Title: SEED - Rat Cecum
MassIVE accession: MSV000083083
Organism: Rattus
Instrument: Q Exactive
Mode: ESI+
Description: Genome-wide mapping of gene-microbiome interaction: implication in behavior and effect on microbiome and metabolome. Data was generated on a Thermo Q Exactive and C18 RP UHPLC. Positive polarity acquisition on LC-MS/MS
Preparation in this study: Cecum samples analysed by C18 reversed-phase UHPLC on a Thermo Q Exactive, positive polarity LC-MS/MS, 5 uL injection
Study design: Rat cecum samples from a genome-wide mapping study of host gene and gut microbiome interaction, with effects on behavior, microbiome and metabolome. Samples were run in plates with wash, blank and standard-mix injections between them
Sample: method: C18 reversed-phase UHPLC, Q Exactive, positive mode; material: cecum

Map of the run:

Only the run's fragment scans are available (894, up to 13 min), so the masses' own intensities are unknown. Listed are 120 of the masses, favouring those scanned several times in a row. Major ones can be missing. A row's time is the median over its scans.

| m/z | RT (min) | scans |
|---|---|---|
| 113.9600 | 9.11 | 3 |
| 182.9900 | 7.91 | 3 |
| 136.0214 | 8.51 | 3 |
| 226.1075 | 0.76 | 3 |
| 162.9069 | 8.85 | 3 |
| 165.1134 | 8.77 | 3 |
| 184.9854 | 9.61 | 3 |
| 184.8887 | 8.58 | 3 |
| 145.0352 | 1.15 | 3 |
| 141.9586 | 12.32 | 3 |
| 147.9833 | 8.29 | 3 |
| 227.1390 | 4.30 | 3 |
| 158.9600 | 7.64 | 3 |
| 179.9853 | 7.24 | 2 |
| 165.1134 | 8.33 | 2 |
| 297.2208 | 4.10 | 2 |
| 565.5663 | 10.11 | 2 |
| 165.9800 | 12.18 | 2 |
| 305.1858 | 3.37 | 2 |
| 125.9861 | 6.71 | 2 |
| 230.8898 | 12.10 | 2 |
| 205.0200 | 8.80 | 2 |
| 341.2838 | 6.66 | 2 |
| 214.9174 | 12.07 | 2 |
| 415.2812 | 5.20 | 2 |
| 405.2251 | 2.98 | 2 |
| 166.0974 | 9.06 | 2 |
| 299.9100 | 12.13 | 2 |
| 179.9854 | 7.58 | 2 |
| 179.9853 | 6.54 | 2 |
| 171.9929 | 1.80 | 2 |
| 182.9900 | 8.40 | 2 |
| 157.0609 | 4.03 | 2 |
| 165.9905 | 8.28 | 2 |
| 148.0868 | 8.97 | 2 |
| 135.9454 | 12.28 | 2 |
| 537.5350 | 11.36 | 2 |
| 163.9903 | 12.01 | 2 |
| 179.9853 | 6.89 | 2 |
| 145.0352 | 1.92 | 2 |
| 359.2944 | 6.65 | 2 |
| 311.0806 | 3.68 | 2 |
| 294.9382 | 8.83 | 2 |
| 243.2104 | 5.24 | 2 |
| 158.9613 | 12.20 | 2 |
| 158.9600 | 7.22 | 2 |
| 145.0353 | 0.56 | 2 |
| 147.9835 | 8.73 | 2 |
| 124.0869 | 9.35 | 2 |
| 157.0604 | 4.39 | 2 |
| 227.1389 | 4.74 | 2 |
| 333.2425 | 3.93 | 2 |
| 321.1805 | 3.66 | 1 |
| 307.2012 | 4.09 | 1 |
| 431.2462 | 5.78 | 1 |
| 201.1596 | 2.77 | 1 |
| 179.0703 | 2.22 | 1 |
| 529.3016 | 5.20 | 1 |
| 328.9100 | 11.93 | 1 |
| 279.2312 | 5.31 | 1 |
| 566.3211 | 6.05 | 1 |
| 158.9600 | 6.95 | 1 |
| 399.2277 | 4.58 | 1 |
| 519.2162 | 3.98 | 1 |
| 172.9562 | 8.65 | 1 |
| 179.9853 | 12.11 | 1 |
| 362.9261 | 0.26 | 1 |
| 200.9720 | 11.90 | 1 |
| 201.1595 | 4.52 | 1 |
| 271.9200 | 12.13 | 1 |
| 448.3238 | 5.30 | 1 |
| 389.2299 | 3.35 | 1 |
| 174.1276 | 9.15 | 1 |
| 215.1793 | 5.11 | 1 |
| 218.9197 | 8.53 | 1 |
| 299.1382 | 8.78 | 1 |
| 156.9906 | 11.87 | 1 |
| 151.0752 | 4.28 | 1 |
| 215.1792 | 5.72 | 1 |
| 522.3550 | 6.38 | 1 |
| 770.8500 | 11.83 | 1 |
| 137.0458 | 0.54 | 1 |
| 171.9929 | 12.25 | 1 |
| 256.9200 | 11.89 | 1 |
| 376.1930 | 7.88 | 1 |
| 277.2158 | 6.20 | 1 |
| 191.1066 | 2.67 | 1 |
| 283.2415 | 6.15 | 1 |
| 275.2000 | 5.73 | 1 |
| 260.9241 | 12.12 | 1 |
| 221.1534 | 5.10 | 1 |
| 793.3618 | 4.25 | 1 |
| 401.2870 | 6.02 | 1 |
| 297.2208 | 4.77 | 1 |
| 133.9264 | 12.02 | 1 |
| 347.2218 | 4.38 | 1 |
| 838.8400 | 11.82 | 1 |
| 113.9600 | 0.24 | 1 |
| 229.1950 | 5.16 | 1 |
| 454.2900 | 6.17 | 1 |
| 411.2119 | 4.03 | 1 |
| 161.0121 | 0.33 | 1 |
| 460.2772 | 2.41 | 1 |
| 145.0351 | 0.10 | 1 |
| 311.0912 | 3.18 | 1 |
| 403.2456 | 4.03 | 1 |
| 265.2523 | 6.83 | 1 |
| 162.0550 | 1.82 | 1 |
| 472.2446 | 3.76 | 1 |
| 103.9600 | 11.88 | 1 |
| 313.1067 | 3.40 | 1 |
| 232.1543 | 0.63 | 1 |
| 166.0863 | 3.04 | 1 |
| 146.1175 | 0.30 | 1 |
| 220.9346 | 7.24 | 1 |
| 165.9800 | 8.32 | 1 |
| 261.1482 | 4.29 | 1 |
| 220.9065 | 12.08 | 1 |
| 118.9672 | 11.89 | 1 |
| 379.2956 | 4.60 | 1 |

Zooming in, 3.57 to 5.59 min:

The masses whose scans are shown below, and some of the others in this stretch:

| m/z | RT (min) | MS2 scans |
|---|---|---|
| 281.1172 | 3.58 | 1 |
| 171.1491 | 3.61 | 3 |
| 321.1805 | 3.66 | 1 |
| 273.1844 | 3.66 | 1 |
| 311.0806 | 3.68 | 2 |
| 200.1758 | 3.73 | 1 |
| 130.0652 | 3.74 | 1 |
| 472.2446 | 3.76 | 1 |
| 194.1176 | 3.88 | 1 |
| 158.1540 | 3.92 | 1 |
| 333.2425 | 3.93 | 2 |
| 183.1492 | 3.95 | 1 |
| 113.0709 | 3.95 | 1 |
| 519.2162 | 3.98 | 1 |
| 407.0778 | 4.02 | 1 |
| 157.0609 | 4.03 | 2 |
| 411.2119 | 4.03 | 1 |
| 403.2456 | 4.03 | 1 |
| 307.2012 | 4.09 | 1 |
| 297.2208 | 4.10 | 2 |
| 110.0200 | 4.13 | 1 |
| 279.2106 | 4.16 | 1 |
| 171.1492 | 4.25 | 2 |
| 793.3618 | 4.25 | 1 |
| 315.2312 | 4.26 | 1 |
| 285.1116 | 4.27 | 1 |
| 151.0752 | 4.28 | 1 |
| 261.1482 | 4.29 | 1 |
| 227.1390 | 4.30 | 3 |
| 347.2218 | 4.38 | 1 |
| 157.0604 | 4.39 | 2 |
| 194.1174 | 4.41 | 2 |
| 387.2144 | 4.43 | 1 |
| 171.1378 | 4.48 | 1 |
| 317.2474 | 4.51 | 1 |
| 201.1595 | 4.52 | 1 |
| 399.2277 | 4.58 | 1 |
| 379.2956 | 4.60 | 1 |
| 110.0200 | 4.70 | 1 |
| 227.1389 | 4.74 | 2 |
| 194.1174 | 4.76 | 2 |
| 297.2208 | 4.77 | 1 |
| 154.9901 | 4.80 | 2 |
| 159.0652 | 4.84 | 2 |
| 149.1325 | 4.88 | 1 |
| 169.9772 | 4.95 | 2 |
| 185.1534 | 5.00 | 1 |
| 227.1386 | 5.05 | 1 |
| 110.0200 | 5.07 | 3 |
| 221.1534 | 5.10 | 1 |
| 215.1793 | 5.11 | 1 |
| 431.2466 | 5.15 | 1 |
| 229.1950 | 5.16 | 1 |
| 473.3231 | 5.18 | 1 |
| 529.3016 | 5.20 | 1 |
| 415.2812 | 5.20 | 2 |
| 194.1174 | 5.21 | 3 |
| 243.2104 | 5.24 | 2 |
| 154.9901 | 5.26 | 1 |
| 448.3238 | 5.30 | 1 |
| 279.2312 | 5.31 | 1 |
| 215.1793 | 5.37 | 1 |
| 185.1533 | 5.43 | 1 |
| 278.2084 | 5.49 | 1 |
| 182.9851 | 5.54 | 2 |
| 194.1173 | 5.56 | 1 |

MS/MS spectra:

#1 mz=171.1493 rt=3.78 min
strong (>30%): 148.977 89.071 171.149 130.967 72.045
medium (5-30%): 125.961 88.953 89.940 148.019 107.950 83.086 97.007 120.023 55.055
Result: Tentative composition C9H19N2O+. Some main peaks are unassigned, so the spectrum may be mixed.

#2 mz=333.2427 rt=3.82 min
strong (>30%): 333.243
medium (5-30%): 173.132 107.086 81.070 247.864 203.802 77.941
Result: C21H33O3+; most likely C21H32O3 as [M+H]+. No structure assigned.
Possible structures for C21H32O3 [M+H]+ (probability):
- 5beta-dihydrodeoxycorticosterone, CC12CCC(=O)CC1CCC1C2CCC2(C)C(C(=O)CO)CCC12: 46%
- CC(=O)OC1CCC2C3CCC4CCCC(=O)C4(C)C3CCC12C: 10%
- C=CC(C)=CCC1(C(=O)OC)C(C)CCC2(C)C1CCC1OC12C: 4%
- not listed: 40%
Peaks:
- 81.070 C6H9+
- 107.086 C8H11+
- 173.132 C13H17+ (loss of C8H16O3)
- 333.243 precursor

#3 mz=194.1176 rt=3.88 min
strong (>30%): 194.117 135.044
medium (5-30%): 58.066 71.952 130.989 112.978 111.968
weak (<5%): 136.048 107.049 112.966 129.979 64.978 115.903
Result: C11H16NO2+; most likely C11H16NO2 as [M]+. No structure assigned.
Possible structures for C11H16NO2 [M]+ (probability):
- (4-carboxyphenyl)methyl-trimethylazanium, C[N+](C)(C)Cc1ccc(C(=O)O)cc1: 48%
- (3-carboxyphenyl)methyl-trimethylazanium, C[N+](C)(C)Cc1cccc(C(=O)O)c1: 3%
- not listed: 49%
Peaks:
- 58.066 C3H8N+ (loss of C8H8O2)
- 135.044 C8H7O2+ (loss of C3H9N)
- 194.117 precursor

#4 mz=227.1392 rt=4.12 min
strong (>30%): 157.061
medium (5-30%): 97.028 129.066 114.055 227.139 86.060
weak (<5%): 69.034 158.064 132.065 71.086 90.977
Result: [M+H]+ of C11H18N2O3, probably pentobarbital, CCCC(C)C1(CC)C(=O)NC(=O)NC1=O. Likely class: Azolidines.
Possible structures for C11H18N2O3 [M+H]+ (probability):
- pentobarbital, CCCC(C)C1(CC)C(=O)NC(=O)NC1=O: 74%
- not listed: 26%
Peaks:
- 69.034 C4H5O+ (loss of C7H14N2O2)
- 86.060 C4H8NO+ (loss of C7H11NO2)
- 97.028 C5H5O2+ (loss of C6H14N2O)
- 114.055 C5H8NO2+ (loss of C6H11NO)
- 129.066 C5H9N2O2+ (loss of C6H10O)
- 157.061 C6H9N2O3+ (*C1(CC)C(=O)NC(=O)NC1=O)
- 227.139 precursor

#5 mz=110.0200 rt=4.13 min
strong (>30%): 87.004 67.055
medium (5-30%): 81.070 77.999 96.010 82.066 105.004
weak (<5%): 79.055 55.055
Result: Reads as inorganic or metal-containing ion. A better scan would help confirm this.

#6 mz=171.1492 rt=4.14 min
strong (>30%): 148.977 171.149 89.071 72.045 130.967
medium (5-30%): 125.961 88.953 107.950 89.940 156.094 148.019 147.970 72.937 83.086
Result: Tentative composition C9H19N2O+.

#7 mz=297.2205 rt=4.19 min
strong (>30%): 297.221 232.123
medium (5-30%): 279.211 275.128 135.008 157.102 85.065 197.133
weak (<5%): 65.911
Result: Ion formula C21H29O+; adduct and structure open. A better scan would help confirm this.

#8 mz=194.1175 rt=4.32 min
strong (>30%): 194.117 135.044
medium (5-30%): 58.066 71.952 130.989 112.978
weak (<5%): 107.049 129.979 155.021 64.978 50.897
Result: C11H16NO2+; most likely C11H16NO2 as [M]+. No structure assigned.
Possible structures for C11H16NO2 [M]+ (probability):
- (4-carboxyphenyl)methyl-trimethylazanium, C[N+](C)(C)Cc1ccc(C(=O)O)cc1: 48%
- (3-carboxyphenyl)methyl-trimethylazanium, C[N+](C)(C)Cc1cccc(C(=O)O)c1: 3%
- not listed: 49%
Peaks:
- 58.066 C3H8N+ (loss of C8H8O2)
- 107.049 C7H7O+ (loss of C4H9NO)
- 135.044 C8H7O2+ (loss of C3H9N)
- 194.117 precursor

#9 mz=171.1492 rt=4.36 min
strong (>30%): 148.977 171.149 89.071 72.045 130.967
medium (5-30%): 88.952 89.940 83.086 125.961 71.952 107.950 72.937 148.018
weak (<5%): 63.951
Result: Tentative composition C9H19N2O+.

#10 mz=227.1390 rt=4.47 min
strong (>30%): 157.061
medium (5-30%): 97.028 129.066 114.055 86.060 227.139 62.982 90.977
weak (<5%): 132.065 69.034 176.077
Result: [M+H]+ of C11H18N2O3, probably pentobarbital, CCCC(C)C1(CC)C(=O)NC(=O)NC1=O. Likely class: Azolidines.
Possible structures for C11H18N2O3 [M+H]+ (probability):
- pentobarbital, CCCC(C)C1(CC)C(=O)NC(=O)NC1=O: 74%
- not listed: 26%
Peaks:
- 86.060 C4H8NO+ (loss of C7H11NO2)
- 97.028 C5H5O2+ (loss of C6H14N2O)
- 114.055 C5H8NO2+ (loss of C6H11NO)
- 129.066 C5H9N2O2+ (loss of C6H10O)
- 157.061 C6H9N2O3+ (*C1(CC)C(=O)NC(=O)NC1=O)
- 227.139 precursor

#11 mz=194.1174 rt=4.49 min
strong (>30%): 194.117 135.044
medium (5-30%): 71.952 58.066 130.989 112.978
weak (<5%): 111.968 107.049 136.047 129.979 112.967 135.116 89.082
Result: C11H16NO2+; most likely C11H16NO2 as [M]+. No structure assigned.
Possible structures for C11H16NO2 [M]+ (probability):
- (4-carboxyphenyl)methyl-trimethylazanium, C[N+](C)(C)Cc1ccc(C(=O)O)cc1: 48%
- (3-carboxyphenyl)methyl-trimethylazanium, C[N+](C)(C)Cc1cccc(C(=O)O)c1: 3%
- not listed: 49%
Peaks:
- 58.066 C3H8N+ (loss of C8H8O2)
- 135.044 C8H7O2+ (loss of C3H9N)
- 194.117 precursor

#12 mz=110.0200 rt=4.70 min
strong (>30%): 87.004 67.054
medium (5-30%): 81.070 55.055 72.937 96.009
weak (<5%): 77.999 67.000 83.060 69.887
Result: No confident formula. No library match.

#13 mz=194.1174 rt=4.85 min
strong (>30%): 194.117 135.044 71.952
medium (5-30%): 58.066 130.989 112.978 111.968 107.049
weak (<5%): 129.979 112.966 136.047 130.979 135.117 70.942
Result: C11H16NO2+; most likely C11H16NO2 as [M]+. No structure assigned.
Possible structures for C11H16NO2 [M]+ (probability):
- (4-carboxyphenyl)methyl-trimethylazanium, C[N+](C)(C)Cc1ccc(C(=O)O)cc1: 48%
- (3-carboxyphenyl)methyl-trimethylazanium, C[N+](C)(C)Cc1cccc(C(=O)O)c1: 3%
- not listed: 49%
Peaks:
- 58.066 C3H8N+ (loss of C8H8O2)
- 107.049 C7H7O+ (loss of C4H9NO)
- 135.044 C8H7O2+ (loss of C3H9N)
- 194.117 precursor

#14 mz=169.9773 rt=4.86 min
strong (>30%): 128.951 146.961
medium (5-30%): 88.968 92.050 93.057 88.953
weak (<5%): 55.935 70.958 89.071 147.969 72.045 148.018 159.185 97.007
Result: Reads as inorganic or metal-containing ion.

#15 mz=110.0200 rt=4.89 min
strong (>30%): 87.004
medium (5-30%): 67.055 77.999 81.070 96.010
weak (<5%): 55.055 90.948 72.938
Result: Reads as inorganic or metal-containing ion. A better scan would help confirm this.

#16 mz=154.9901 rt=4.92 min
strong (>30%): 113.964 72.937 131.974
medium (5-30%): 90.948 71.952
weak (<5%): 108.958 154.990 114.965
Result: Reads as inorganic or metal-containing ion.

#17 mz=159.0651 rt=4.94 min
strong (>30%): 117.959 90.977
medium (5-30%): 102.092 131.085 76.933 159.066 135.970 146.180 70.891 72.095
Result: Reads as inorganic or metal-containing ion. A better scan would help confirm this.

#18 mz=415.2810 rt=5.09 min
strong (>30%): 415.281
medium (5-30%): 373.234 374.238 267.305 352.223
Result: Ion formula C24H40NaO4+; adduct and structure open.

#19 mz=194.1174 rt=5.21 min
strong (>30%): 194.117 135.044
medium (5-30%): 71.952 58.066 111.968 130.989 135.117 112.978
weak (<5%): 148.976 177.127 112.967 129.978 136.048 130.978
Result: C11H16NO2+; most likely C11H16NO2 as [M]+. No structure assigned.
Possible structures for C11H16NO2 [M]+ (probability):
- (4-carboxyphenyl)methyl-trimethylazanium, C[N+](C)(C)Cc1ccc(C(=O)O)cc1: 48%
- (3-carboxyphenyl)methyl-trimethylazanium, C[N+](C)(C)Cc1cccc(C(=O)O)c1: 3%
- not listed: 49%
Peaks:
- 58.066 C3H8N+ (loss of C8H8O2)
- 135.044 C8H7O2+ (loss of C3H9N)
- 135.117 C10H15+ (loss of CHNO2)
- 194.117 precursor

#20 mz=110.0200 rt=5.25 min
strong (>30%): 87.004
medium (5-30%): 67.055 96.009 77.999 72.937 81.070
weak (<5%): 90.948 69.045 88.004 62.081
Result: Reads as inorganic or metal-containing ion. A better scan would help confirm this.

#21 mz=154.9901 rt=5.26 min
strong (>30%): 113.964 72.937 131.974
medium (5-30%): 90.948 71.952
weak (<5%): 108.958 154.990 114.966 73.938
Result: Reads as inorganic or metal-containing ion.

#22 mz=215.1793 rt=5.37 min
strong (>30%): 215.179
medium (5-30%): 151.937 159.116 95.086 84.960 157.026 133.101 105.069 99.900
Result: Ion formula C16H23+; adduct and structure open. A better scan would help confirm this.

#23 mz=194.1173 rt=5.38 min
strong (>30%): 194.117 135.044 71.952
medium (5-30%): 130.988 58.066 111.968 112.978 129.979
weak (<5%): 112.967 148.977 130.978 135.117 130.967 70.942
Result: C11H16NO2+; most likely C11H16NO2 as [M]+. No structure assigned.
Possible structures for C11H16NO2 [M]+ (probability):
- (4-carboxyphenyl)methyl-trimethylazanium, C[N+](C)(C)Cc1ccc(C(=O)O)cc1: 48%
- (3-carboxyphenyl)methyl-trimethylazanium, C[N+](C)(C)Cc1cccc(C(=O)O)c1: 3%
- not listed: 49%
Peaks:
- 58.066 C3H8N+ (loss of C8H8O2)
- 135.044 C8H7O2+ (loss of C3H9N)
- 194.117 precursor

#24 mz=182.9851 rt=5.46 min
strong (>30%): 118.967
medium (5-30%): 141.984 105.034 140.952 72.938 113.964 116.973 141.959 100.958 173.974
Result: Reads as inorganic or metal-containing ion.

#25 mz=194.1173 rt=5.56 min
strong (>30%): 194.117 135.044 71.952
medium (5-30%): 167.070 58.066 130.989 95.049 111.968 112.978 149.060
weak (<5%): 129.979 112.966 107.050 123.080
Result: C11H16NO2+; most likely C11H16NO2 as [M]+. No structure assigned.
Possible structures for C11H16NO2 [M]+ (probability):
- (4-carboxyphenyl)methyl-trimethylazanium, C[N+](C)(C)Cc1ccc(C(=O)O)cc1: 48%
- (3-carboxyphenyl)methyl-trimethylazanium, C[N+](C)(C)Cc1cccc(C(=O)O)c1: 3%
- not listed: 49%
Peaks:
- 58.066 C3H8N+ (loss of C8H8O2)
- 95.049 C6H7O+ (loss of C5H9NO)
- 107.050 C7H7O+ (loss of C4H9NO)
- 135.044 C8H7O2+ (loss of C3H9N)
- 149.060 C9H9O2+ (loss of C2H7N)
- 194.117 precursor

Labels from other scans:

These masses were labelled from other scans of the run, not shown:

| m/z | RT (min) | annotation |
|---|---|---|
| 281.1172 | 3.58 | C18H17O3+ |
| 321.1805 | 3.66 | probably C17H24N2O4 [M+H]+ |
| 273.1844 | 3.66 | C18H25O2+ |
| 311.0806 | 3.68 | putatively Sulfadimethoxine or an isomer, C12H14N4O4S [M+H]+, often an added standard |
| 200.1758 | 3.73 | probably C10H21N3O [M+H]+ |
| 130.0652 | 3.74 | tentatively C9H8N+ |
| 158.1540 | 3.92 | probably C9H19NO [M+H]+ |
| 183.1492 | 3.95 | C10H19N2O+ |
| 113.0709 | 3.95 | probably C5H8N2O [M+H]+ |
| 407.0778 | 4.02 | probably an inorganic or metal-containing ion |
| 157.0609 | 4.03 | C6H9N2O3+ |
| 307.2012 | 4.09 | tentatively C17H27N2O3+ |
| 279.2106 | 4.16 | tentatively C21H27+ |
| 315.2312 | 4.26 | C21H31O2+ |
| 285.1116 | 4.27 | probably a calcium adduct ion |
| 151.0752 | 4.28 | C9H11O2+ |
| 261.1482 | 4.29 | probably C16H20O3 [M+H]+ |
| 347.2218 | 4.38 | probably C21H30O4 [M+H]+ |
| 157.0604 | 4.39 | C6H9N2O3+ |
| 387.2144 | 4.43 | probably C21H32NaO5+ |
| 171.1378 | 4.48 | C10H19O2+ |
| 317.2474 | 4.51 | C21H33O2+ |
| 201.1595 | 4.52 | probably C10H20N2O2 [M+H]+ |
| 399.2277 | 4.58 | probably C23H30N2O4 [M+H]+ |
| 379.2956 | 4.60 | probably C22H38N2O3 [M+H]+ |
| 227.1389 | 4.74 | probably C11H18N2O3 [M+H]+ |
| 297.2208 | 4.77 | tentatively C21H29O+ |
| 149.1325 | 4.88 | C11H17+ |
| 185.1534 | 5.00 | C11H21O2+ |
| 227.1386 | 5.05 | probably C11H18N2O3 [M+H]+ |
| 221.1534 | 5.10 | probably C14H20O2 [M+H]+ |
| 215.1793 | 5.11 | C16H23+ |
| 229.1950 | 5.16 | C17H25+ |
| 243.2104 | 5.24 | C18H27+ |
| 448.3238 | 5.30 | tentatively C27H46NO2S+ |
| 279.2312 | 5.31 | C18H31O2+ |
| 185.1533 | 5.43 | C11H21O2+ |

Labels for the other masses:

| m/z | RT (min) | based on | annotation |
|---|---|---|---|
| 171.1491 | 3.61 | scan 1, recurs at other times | tentatively C9H19N2O+ (the spectrum may be mixed) (perhaps background, or a peak's tail) |
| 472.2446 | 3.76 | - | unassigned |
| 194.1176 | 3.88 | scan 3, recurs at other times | probably C11H16NO2 [M]+ (perhaps background, or a peak's tail) |
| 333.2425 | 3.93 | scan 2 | probably C21H32O3 [M+H]+ |
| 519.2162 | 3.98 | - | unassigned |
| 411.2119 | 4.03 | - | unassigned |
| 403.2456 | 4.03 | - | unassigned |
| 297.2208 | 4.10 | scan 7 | probably C21H29O+ |
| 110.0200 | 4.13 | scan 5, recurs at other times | probably an inorganic or metal-containing ion (perhaps background, or a peak's tail) |
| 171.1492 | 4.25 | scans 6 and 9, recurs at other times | tentatively C9H19N2O+ (perhaps background, or a peak's tail) |
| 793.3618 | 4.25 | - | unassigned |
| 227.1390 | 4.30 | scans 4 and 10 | likely pentobarbital, C11H18N2O3 [M+H]+ |
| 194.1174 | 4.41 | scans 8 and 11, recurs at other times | probably C11H16NO2 [M]+ (perhaps background, or a peak's tail) |
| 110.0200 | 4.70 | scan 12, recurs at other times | unassigned (perhaps background, or a peak's tail) |
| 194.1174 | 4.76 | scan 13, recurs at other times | probably C11H16NO2 [M]+ (perhaps background, or a peak's tail) |
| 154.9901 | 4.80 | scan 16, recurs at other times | probably an inorganic or metal-containing ion (perhaps background, or a peak's tail) |
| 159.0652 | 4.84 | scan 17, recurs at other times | probably an inorganic or metal-containing ion (perhaps background, or a peak's tail) |
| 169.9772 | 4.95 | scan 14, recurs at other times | probably an inorganic or metal-containing ion (perhaps background, or a peak's tail) |
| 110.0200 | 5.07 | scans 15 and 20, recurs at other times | probably an inorganic or metal-containing ion (perhaps background, or a peak's tail) |
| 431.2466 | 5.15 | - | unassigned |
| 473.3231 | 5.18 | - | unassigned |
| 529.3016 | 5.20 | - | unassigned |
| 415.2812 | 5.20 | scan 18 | probably C24H40NaO4+ |
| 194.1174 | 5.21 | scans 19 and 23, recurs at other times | probably C11H16NO2 [M]+ (perhaps background, or a peak's tail) |
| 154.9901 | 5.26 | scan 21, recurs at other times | probably an inorganic or metal-containing ion (perhaps background, or a peak's tail) |
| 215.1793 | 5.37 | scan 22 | probably C16H23+ |
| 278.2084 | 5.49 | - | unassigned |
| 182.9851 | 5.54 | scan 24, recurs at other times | probably an inorganic or metal-containing ion (perhaps background, or a peak's tail) |
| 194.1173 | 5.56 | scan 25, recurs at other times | probably C11H16NO2 [M]+ (perhaps background, or a peak's tail) |